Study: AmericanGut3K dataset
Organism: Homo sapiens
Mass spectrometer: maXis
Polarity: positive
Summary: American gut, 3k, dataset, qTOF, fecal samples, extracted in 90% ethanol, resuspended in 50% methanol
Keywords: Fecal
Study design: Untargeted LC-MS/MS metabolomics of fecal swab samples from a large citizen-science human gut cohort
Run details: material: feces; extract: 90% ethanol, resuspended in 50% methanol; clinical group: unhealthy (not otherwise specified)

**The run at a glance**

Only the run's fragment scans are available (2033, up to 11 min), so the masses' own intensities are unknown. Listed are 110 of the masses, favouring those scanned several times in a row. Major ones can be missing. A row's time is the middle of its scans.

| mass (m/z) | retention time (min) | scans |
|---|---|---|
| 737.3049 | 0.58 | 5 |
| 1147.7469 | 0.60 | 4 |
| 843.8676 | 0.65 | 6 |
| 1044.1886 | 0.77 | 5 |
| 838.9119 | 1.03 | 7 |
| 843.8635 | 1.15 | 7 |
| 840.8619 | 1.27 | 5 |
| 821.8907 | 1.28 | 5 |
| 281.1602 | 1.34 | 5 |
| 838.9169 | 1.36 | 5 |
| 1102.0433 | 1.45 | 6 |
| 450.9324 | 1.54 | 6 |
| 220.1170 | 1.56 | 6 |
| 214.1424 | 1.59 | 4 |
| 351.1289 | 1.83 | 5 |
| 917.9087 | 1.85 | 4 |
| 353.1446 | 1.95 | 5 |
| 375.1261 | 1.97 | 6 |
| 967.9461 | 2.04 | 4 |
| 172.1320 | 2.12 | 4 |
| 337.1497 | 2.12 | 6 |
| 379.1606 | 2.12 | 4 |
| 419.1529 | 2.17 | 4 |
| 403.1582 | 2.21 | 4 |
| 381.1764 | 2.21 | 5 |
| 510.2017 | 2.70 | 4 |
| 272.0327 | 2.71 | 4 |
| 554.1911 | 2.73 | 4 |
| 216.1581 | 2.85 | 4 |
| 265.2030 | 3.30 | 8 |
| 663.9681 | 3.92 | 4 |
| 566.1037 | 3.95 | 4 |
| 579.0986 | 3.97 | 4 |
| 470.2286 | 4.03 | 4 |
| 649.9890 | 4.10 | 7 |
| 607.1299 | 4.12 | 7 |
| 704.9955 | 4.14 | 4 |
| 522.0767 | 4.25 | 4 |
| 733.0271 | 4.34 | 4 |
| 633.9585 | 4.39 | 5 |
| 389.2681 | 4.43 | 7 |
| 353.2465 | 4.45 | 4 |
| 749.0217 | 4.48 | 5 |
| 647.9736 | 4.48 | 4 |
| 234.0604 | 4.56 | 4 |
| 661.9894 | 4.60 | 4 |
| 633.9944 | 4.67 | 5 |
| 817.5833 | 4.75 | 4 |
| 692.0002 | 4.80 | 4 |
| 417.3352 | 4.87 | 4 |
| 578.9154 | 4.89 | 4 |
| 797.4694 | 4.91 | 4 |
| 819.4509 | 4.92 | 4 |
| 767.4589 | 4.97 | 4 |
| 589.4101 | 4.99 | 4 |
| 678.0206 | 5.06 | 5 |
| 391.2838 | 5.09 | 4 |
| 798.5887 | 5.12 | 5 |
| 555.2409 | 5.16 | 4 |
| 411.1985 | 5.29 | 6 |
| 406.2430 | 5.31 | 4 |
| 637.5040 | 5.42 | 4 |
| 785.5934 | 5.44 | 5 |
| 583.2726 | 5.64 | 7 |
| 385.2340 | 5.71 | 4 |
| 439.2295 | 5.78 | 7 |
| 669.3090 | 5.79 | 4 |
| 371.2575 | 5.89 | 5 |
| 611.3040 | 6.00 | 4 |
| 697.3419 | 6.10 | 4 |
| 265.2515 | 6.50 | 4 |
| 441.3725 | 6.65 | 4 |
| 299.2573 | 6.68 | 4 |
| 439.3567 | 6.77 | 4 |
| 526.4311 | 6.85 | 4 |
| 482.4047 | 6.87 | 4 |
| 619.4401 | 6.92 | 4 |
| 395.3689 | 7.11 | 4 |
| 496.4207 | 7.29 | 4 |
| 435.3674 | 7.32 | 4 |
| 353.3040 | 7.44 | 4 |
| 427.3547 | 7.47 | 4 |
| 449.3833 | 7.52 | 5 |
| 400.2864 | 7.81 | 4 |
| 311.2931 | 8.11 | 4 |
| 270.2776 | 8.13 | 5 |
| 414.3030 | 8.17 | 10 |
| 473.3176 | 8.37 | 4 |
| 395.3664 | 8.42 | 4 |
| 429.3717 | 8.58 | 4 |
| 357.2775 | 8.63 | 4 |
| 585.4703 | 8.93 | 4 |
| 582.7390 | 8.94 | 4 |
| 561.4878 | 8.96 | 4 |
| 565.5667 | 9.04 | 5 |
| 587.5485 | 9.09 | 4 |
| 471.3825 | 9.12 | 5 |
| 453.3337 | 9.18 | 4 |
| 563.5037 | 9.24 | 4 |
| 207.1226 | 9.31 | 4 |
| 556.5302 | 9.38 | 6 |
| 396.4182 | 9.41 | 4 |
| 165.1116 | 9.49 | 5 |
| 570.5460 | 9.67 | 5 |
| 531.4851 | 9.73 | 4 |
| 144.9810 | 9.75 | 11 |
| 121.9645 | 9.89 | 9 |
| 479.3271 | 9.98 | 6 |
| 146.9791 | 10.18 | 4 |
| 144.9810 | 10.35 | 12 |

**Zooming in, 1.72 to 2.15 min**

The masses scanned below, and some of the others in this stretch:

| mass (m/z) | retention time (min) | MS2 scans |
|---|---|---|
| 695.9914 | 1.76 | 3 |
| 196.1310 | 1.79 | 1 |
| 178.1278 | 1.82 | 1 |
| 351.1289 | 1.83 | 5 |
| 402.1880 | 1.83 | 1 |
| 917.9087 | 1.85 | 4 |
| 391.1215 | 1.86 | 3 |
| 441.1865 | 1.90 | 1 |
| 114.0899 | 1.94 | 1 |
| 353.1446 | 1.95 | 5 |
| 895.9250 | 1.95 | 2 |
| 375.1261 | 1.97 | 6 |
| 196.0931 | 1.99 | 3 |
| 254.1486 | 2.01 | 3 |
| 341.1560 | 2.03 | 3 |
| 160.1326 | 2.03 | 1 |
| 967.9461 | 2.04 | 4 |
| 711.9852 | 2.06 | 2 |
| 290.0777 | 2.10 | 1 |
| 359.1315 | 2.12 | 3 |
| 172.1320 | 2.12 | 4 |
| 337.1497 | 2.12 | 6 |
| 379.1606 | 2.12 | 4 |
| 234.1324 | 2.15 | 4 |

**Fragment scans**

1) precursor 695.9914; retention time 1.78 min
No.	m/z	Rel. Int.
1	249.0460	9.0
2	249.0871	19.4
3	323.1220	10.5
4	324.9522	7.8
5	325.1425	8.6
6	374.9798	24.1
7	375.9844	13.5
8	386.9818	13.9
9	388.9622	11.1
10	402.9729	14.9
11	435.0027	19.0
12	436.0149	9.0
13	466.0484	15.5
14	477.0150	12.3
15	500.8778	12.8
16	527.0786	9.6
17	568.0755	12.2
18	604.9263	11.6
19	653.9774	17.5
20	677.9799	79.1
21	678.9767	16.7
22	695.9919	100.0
Losses from the precursor: H2O to 677.9799, C2H2O to 653.9774, C3H9NO2 to 604.9263.

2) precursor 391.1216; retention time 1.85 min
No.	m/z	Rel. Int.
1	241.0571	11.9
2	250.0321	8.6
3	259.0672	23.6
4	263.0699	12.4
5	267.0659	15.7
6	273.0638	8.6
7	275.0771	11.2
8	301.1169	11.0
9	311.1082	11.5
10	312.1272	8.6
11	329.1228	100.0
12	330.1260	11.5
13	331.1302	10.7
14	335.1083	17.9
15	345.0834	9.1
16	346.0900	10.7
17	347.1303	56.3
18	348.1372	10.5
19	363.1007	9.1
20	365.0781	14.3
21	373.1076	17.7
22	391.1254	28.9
Losses from the precursor: H2O to 373.1076, CO2 to 347.1303.

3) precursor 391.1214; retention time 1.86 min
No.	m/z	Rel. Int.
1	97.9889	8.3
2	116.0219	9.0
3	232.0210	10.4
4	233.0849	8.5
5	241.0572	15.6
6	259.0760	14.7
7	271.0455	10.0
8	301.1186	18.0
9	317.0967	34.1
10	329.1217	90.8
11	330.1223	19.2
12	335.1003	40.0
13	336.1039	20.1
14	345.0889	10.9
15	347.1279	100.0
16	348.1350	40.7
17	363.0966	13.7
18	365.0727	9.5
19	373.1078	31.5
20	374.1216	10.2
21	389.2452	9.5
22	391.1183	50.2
Losses from the precursor: H2O to 373.1078, CO2 to 347.1279, C5H8O4 to 259.0760.

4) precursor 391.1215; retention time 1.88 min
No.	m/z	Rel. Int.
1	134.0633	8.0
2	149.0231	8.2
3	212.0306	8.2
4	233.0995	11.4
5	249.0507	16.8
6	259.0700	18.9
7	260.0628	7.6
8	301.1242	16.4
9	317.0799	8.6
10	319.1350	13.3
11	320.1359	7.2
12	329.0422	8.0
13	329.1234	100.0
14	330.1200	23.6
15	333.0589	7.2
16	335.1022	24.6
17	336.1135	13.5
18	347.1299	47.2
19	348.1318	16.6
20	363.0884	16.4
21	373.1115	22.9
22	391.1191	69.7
Losses from the precursor: C2H4 to 363.0884, CO2 to 347.1299.

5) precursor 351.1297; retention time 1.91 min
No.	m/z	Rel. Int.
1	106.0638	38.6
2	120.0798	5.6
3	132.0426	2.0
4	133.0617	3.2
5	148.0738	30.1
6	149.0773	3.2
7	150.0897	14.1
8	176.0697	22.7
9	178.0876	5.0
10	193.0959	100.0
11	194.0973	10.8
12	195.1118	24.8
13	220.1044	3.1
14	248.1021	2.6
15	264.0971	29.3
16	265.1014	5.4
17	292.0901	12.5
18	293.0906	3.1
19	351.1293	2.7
Low-mass fragments fit 120.0798 C8H10N+, 106.0638 C7H8N+. Formula candidates: C18H18F3N2O2+, score 0.19.

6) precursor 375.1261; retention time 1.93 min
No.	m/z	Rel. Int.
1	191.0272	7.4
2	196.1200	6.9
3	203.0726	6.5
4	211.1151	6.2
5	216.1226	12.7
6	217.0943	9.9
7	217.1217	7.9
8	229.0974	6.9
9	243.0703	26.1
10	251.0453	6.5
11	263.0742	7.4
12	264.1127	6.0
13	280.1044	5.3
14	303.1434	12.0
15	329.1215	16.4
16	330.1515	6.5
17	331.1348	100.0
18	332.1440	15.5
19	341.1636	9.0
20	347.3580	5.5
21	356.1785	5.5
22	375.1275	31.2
Likely formula C15H20N4O6 ([M+Na]+, ion C15H20N4NaO6+). Another ion of the same compound would help confirm this. Estimated probability 0.78.
Annotated peaks: 375.1275 precursor; 331.1348 C14H20N4NaO4+ (loss of CO2); 329.1215 C14H18N4NaO4+ (loss of CH2O2); 280.1044 C14H15N3NaO2+ (loss of CH5NO4); 216.1226 C10H18NO4+; 211.1151 C7H16N4NaO2+; 203.0726 C4H12N4NaO4+

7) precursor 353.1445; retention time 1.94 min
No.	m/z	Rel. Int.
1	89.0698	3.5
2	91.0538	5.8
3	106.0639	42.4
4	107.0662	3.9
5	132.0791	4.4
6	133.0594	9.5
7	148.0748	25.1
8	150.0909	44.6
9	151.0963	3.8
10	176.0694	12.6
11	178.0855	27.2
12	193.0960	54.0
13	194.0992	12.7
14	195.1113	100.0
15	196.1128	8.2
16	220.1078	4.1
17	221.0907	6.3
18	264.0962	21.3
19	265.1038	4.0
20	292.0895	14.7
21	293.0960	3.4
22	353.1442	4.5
Appears at about the same time as scan 6, and the two masses fit one molecule, C15H20N4O6, as [M+Na]+ there and [M+H]+ here. That would make the ion C15H21N4O6+.
Annotated peaks: 353.1442 precursor; 292.0895 C13H14N3O5+ (loss of C2H7NO); 264.0962 C12H14N3O4+ (loss of C3H7NO2); 221.0907 C11H13N2O3+; 195.1113 C10H15N2O2+; 193.0960 C10H13N2O2+; 178.0855 C10H12NO2+; 176.0694 C10H10NO2+; 150.0909 C9H12NO+; 148.0748 C9H10NO+; 133.0594 C4H9N2O3+; 132.0791 C9H10N+; 106.0639 C7H8N+; 91.0538 C7H7+

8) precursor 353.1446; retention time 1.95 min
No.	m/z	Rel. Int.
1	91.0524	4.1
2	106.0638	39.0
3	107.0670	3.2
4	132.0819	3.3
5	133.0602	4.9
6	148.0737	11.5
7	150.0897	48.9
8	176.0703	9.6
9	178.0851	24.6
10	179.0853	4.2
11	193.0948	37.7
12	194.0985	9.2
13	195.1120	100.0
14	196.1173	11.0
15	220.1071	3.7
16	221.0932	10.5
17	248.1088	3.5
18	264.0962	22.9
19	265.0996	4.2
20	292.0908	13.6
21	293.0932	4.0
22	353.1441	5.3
Appears at about the same time as scan 6, and the two masses fit one molecule, C15H20N4O6, as [M+Na]+ there and [M+H]+ here. So this ion is probably C15H21N4O6+.
Annotated peaks: 353.1441 precursor; 292.0908 C13H14N3O5+ (loss of C2H7NO); 264.0962 C12H14N3O4+ (loss of C3H7NO2); 221.0932 C14H11N3+•; 195.1120 C10H15N2O2+; 193.0948 C10H13N2O2+; 178.0851 C10H12NO2+; 176.0703 C10H10NO2+; 150.0897 C9H12NO+; 148.0737 C9H10NO+; 133.0602 C4H9N2O3+; 106.0638 C7H8N+; 91.0524 C7H7+

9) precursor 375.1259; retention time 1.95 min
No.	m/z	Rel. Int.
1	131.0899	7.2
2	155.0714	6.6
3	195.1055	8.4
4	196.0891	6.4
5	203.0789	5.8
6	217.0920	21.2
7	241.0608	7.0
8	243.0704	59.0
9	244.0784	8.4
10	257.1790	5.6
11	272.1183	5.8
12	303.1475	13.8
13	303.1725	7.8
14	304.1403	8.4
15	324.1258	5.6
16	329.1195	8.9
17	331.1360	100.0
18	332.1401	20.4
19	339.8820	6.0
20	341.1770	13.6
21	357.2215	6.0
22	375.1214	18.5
Likely formula C15H20N4O6 ([M+Na]+, ion C15H20N4NaO6+). Another ion of the same compound would help confirm this. Estimated probability 0.78.
Annotated peaks: 375.1214 precursor; 331.1360 C14H20N4NaO4+ (loss of CO2); 329.1195 C14H18N4NaO4+ (loss of CH2O2); 241.0608 C13H9N2O3+

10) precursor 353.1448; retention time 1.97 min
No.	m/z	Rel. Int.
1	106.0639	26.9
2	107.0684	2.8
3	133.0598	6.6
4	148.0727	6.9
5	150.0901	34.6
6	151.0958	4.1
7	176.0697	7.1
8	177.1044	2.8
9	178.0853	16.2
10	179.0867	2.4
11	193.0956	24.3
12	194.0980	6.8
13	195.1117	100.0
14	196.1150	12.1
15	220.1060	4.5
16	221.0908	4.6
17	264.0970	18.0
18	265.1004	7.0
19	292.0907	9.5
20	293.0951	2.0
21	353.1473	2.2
Elutes with scan 6, and the two masses fit one molecule, C15H20N4O6, as [M+Na]+ there and [M+H]+ here. So this ion is probably C15H21N4O6+.
Annotated peaks: 292.0907 C13H14N3O5+ (loss of C2H7NO); 264.0970 C12H14N3O4+ (loss of C3H7NO2); 221.0908 C11H13N2O3+; 220.1060 C11H14N3O2+; 195.1117 C10H15N2O2+; 193.0956 C10H13N2O2+; 178.0853 C10H12NO2+; 176.0697 C10H10NO2+; 150.0901 C9H12NO+; 133.0598 C4H9N2O3+; 106.0639 C7H8N+

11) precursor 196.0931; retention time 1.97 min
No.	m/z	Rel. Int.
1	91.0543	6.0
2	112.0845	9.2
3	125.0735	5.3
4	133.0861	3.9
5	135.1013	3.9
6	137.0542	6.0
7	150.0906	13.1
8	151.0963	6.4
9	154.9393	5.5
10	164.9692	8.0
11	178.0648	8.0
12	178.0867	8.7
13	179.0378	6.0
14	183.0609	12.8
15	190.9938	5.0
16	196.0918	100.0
Best ion formula, uncertain: C8H15NNaO3+. Another ion of the same compound would help confirm this.

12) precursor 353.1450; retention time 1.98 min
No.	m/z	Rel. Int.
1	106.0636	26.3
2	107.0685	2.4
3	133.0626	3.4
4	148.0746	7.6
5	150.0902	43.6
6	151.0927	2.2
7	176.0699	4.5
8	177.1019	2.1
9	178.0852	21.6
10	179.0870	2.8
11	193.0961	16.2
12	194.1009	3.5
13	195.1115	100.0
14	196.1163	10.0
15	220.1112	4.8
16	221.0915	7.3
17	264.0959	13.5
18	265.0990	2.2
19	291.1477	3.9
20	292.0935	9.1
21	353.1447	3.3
Elutes with scan 6, and the two masses fit one molecule, C15H20N4O6, as [M+Na]+ there and [M+H]+ here. That would make the ion C15H21N4O6+.
Annotated peaks: 353.1447 precursor; 264.0959 C12H14N3O4+ (loss of C3H7NO2); 221.0915 C11H13N2O3+; 195.1115 C10H15N2O2+; 193.0961 C10H13N2O2+; 178.0852 C10H12NO2+; 176.0699 C10H10NO2+; 150.0902 C9H12NO+; 148.0746 C9H10NO+; 106.0636 C7H8N+

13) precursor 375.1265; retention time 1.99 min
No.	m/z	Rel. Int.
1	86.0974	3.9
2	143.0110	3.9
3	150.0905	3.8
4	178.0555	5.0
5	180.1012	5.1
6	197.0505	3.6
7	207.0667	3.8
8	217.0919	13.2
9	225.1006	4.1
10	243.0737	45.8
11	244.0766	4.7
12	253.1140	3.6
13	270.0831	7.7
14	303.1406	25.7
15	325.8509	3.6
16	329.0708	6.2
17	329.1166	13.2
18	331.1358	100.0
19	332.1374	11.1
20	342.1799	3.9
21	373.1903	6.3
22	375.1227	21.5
Likely formula C15H20N4O6 ([M+Na]+, ion C15H20N4NaO6+). Another ion of the same compound would help confirm this. Estimated probability 0.76.
Annotated peaks: 375.1227 precursor; 331.1358 C14H20N4NaO4+ (loss of CO2); 329.0708 C14H14N2NaO6+ (loss of CH6N2); 270.0831 C12H13N3NaO3+; 225.1006 C14H13N2O+; 180.1012 C10H14NO2+

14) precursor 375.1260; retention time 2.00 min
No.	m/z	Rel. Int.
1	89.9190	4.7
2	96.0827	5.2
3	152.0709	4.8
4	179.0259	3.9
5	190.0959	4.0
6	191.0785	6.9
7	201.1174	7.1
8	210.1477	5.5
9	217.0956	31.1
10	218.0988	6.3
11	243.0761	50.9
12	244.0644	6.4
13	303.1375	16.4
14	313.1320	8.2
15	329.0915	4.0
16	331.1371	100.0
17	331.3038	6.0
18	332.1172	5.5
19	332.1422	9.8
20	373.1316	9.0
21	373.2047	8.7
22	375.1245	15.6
Likely formula C15H20N4O6 ([M+Na]+, ion C15H20N4NaO6+). Another ion of the same compound would help confirm this. Estimated probability 0.77.
Annotated peaks: 375.1245 precursor; 332.1172 C14H19N3NaO5+ (loss of HNCO); 331.1371 C14H20N4NaO4+ (loss of CO2); 243.0761 C13H11N2O3+; 217.0956 C12H13N2O2+; 210.1477 C12H20NO2+; 191.0785 C8H12N2NaO2+; 190.0959 C10H12N3O+

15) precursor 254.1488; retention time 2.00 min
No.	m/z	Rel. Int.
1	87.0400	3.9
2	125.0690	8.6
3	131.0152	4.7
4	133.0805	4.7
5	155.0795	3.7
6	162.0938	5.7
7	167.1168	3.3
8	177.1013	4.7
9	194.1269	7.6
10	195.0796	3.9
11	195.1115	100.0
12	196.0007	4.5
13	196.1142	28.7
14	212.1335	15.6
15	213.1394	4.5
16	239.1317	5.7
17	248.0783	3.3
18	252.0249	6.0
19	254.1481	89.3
Formula candidates: C12H20N3O3+, score 0.15.

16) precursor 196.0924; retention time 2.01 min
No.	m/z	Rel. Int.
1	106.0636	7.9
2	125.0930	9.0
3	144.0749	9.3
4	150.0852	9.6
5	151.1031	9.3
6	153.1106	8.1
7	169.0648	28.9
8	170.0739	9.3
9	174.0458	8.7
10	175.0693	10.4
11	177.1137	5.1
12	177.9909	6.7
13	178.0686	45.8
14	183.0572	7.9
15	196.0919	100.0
Best ion formula, uncertain: C8H15NNaO3+. This scan alone may not settle the call.

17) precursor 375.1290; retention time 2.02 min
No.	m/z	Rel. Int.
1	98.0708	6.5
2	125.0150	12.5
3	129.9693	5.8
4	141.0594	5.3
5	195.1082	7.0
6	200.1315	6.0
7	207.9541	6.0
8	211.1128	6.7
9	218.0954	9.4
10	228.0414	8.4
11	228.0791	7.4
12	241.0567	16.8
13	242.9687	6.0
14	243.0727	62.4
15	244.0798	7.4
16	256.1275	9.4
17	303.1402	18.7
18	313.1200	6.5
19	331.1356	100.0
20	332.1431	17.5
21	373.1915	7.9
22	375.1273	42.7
Best ion formula, uncertain: C15H20N4NaO6+. Another ion of the same compound would help confirm this. Estimated probability 0.58.
Annotated peaks: 375.1273 precursor; 331.1356 C14H20N4NaO4+ (loss of CO2); 303.1402 C13H20N4NaO3+ (loss of C2O3); 244.0798 C10H14NO6+; 98.0708 C4H8N3+

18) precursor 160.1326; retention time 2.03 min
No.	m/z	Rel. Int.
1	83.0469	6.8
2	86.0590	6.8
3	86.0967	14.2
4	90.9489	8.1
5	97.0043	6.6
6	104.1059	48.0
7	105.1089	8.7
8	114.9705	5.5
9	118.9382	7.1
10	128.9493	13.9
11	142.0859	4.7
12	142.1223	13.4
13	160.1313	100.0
Ion formula C8H18NO2+; adduct and structure open. Estimated probability 0.99.
Annotated peaks: 160.1313 precursor; 142.1223 C8H16NO+ (loss of H2O); 104.1059 C5H14NO+ (loss of C3H4O); 86.0967 C5H12N+ (loss of C3H6O2); 86.0590 C4H8NO+ (loss of C4H10O)

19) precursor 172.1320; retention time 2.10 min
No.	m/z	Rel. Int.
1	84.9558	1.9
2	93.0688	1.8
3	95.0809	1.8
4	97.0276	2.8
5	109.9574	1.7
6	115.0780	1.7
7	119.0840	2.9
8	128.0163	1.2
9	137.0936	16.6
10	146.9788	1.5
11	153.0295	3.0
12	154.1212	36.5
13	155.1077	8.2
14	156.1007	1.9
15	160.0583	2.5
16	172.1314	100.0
Likely formula C9H17NO2 ([M+H]+, ion C9H18NO2+). This scan alone may not settle the call. Estimated probability 0.78.
Annotated peaks: 172.1314 precursor; 156.1007 C8H14NO2+ (loss of CH4); 154.1212 C9H16NO+ (loss of H2O); 119.0840 C9H11+ (loss of 2 H2O + NH3); 93.0688 C7H9+
Ranked candidates for C9H17NO2 [M+H]+: gabapentin, NCC1(CC(=O)O)CCCCC1, p=0.24; something else, p=0.76

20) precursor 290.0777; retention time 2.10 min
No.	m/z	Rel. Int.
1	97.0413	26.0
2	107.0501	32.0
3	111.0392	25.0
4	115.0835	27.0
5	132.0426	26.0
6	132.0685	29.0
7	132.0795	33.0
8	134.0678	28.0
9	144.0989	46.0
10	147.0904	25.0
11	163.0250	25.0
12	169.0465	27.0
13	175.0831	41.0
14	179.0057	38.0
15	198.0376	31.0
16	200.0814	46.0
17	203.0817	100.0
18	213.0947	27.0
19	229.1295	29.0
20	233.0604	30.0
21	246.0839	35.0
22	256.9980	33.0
Low-mass fragments fit 147.0904 C9H11N2+, 132.0795 C9H10N+.

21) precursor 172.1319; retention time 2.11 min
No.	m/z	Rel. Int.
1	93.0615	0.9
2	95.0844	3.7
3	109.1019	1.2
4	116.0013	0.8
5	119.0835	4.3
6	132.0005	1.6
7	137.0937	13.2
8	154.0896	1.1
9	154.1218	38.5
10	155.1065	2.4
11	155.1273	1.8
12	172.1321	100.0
Likely formula C9H17NO2 ([M+H]+, ion C9H18NO2+). This scan alone may not settle the call. Estimated probability 0.78.
Annotated peaks: 172.1321 precursor; 155.1065 C9H15O2+ (loss of NH3); 154.1218 C9H16NO+ (loss of H2O); 119.0835 C9H11+ (loss of 2 H2O + NH3); 95.0844 C7H11+ (loss of C2H7NO2)
Ranked candidates for C9H17NO2 [M+H]+: gabapentin, NCC1(CC(=O)O)CCCCC1, p=0.24; something else, p=0.76

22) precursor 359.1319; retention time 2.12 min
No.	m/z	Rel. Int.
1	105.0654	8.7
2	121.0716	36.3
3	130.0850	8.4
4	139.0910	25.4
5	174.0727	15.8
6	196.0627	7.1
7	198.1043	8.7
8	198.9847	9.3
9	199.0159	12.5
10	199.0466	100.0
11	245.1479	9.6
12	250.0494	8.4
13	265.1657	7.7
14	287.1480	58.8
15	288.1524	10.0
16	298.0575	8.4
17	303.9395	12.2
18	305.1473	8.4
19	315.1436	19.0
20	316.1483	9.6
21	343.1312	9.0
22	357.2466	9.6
[M+Na]+ of C15H20N4O5; a weak lead is NCC(=O)NC(Cc1ccccc1)C(=O)NCC(=O)NCC(=O)O or something close to it. Another ion of the same compound would help confirm this. Estimated probability 0.51.
Annotated peaks: 199.0466 C9H8N2NaO2+; 174.0727 C5H13NNaO4+; 130.0850 C6H12NO2+

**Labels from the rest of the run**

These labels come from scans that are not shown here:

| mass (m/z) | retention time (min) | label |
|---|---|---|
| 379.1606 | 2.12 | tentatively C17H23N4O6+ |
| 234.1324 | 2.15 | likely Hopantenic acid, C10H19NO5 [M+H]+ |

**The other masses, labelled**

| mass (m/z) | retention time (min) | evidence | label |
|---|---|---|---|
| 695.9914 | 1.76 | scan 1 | unknown |
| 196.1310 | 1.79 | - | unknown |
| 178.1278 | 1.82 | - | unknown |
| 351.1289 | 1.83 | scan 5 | unknown |
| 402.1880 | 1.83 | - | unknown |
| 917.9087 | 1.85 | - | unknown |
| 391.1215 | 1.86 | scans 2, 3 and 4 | unknown |
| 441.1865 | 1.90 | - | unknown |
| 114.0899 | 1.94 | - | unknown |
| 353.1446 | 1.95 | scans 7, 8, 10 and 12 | probably C15H20N4O6 [M+H]+ |
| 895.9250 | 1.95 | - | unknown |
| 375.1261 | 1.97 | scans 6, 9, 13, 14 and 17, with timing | probably [M+Na]+ of the molecule that gives 353.1446 (C15H20N4O6) |
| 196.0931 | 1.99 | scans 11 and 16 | tentatively C8H15NNaO3+ |
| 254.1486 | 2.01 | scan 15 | unknown |
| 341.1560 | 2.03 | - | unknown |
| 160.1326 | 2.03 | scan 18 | C8H18NO2+ |
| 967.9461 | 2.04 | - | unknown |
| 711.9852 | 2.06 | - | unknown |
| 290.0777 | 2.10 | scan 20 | unknown |
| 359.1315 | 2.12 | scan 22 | tentatively NCC(=O)NC(Cc1ccccc1)C(=O)NCC(=O)NCC(=O)O or an isomer, C15H20N4O5 [M+Na]+ |
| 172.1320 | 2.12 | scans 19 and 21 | probably C9H17NO2 [M+H]+ |
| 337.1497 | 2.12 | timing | probably [M+H]+ of the molecule that gives 359.1315 (tentatively NCC(=O)NC(Cc1ccccc1)C(=O)NCC(=O)NCC(=O)O or an isomer) |

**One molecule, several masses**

- At 1.95 min, 2 masses probably come from one molecule, C15H20N4O6: 353.1446 [M+H]+ and 375.1261 [M+Na]+.
- At 2.12 min, 2 masses probably come from one molecule, tentatively NCC(=O)NC(Cc1ccccc1)C(=O)NCC(=O)NCC(=O)O or an isomer (C15H20N4O5): 359.1315 [M+Na]+ and 337.1497 [M+H]+.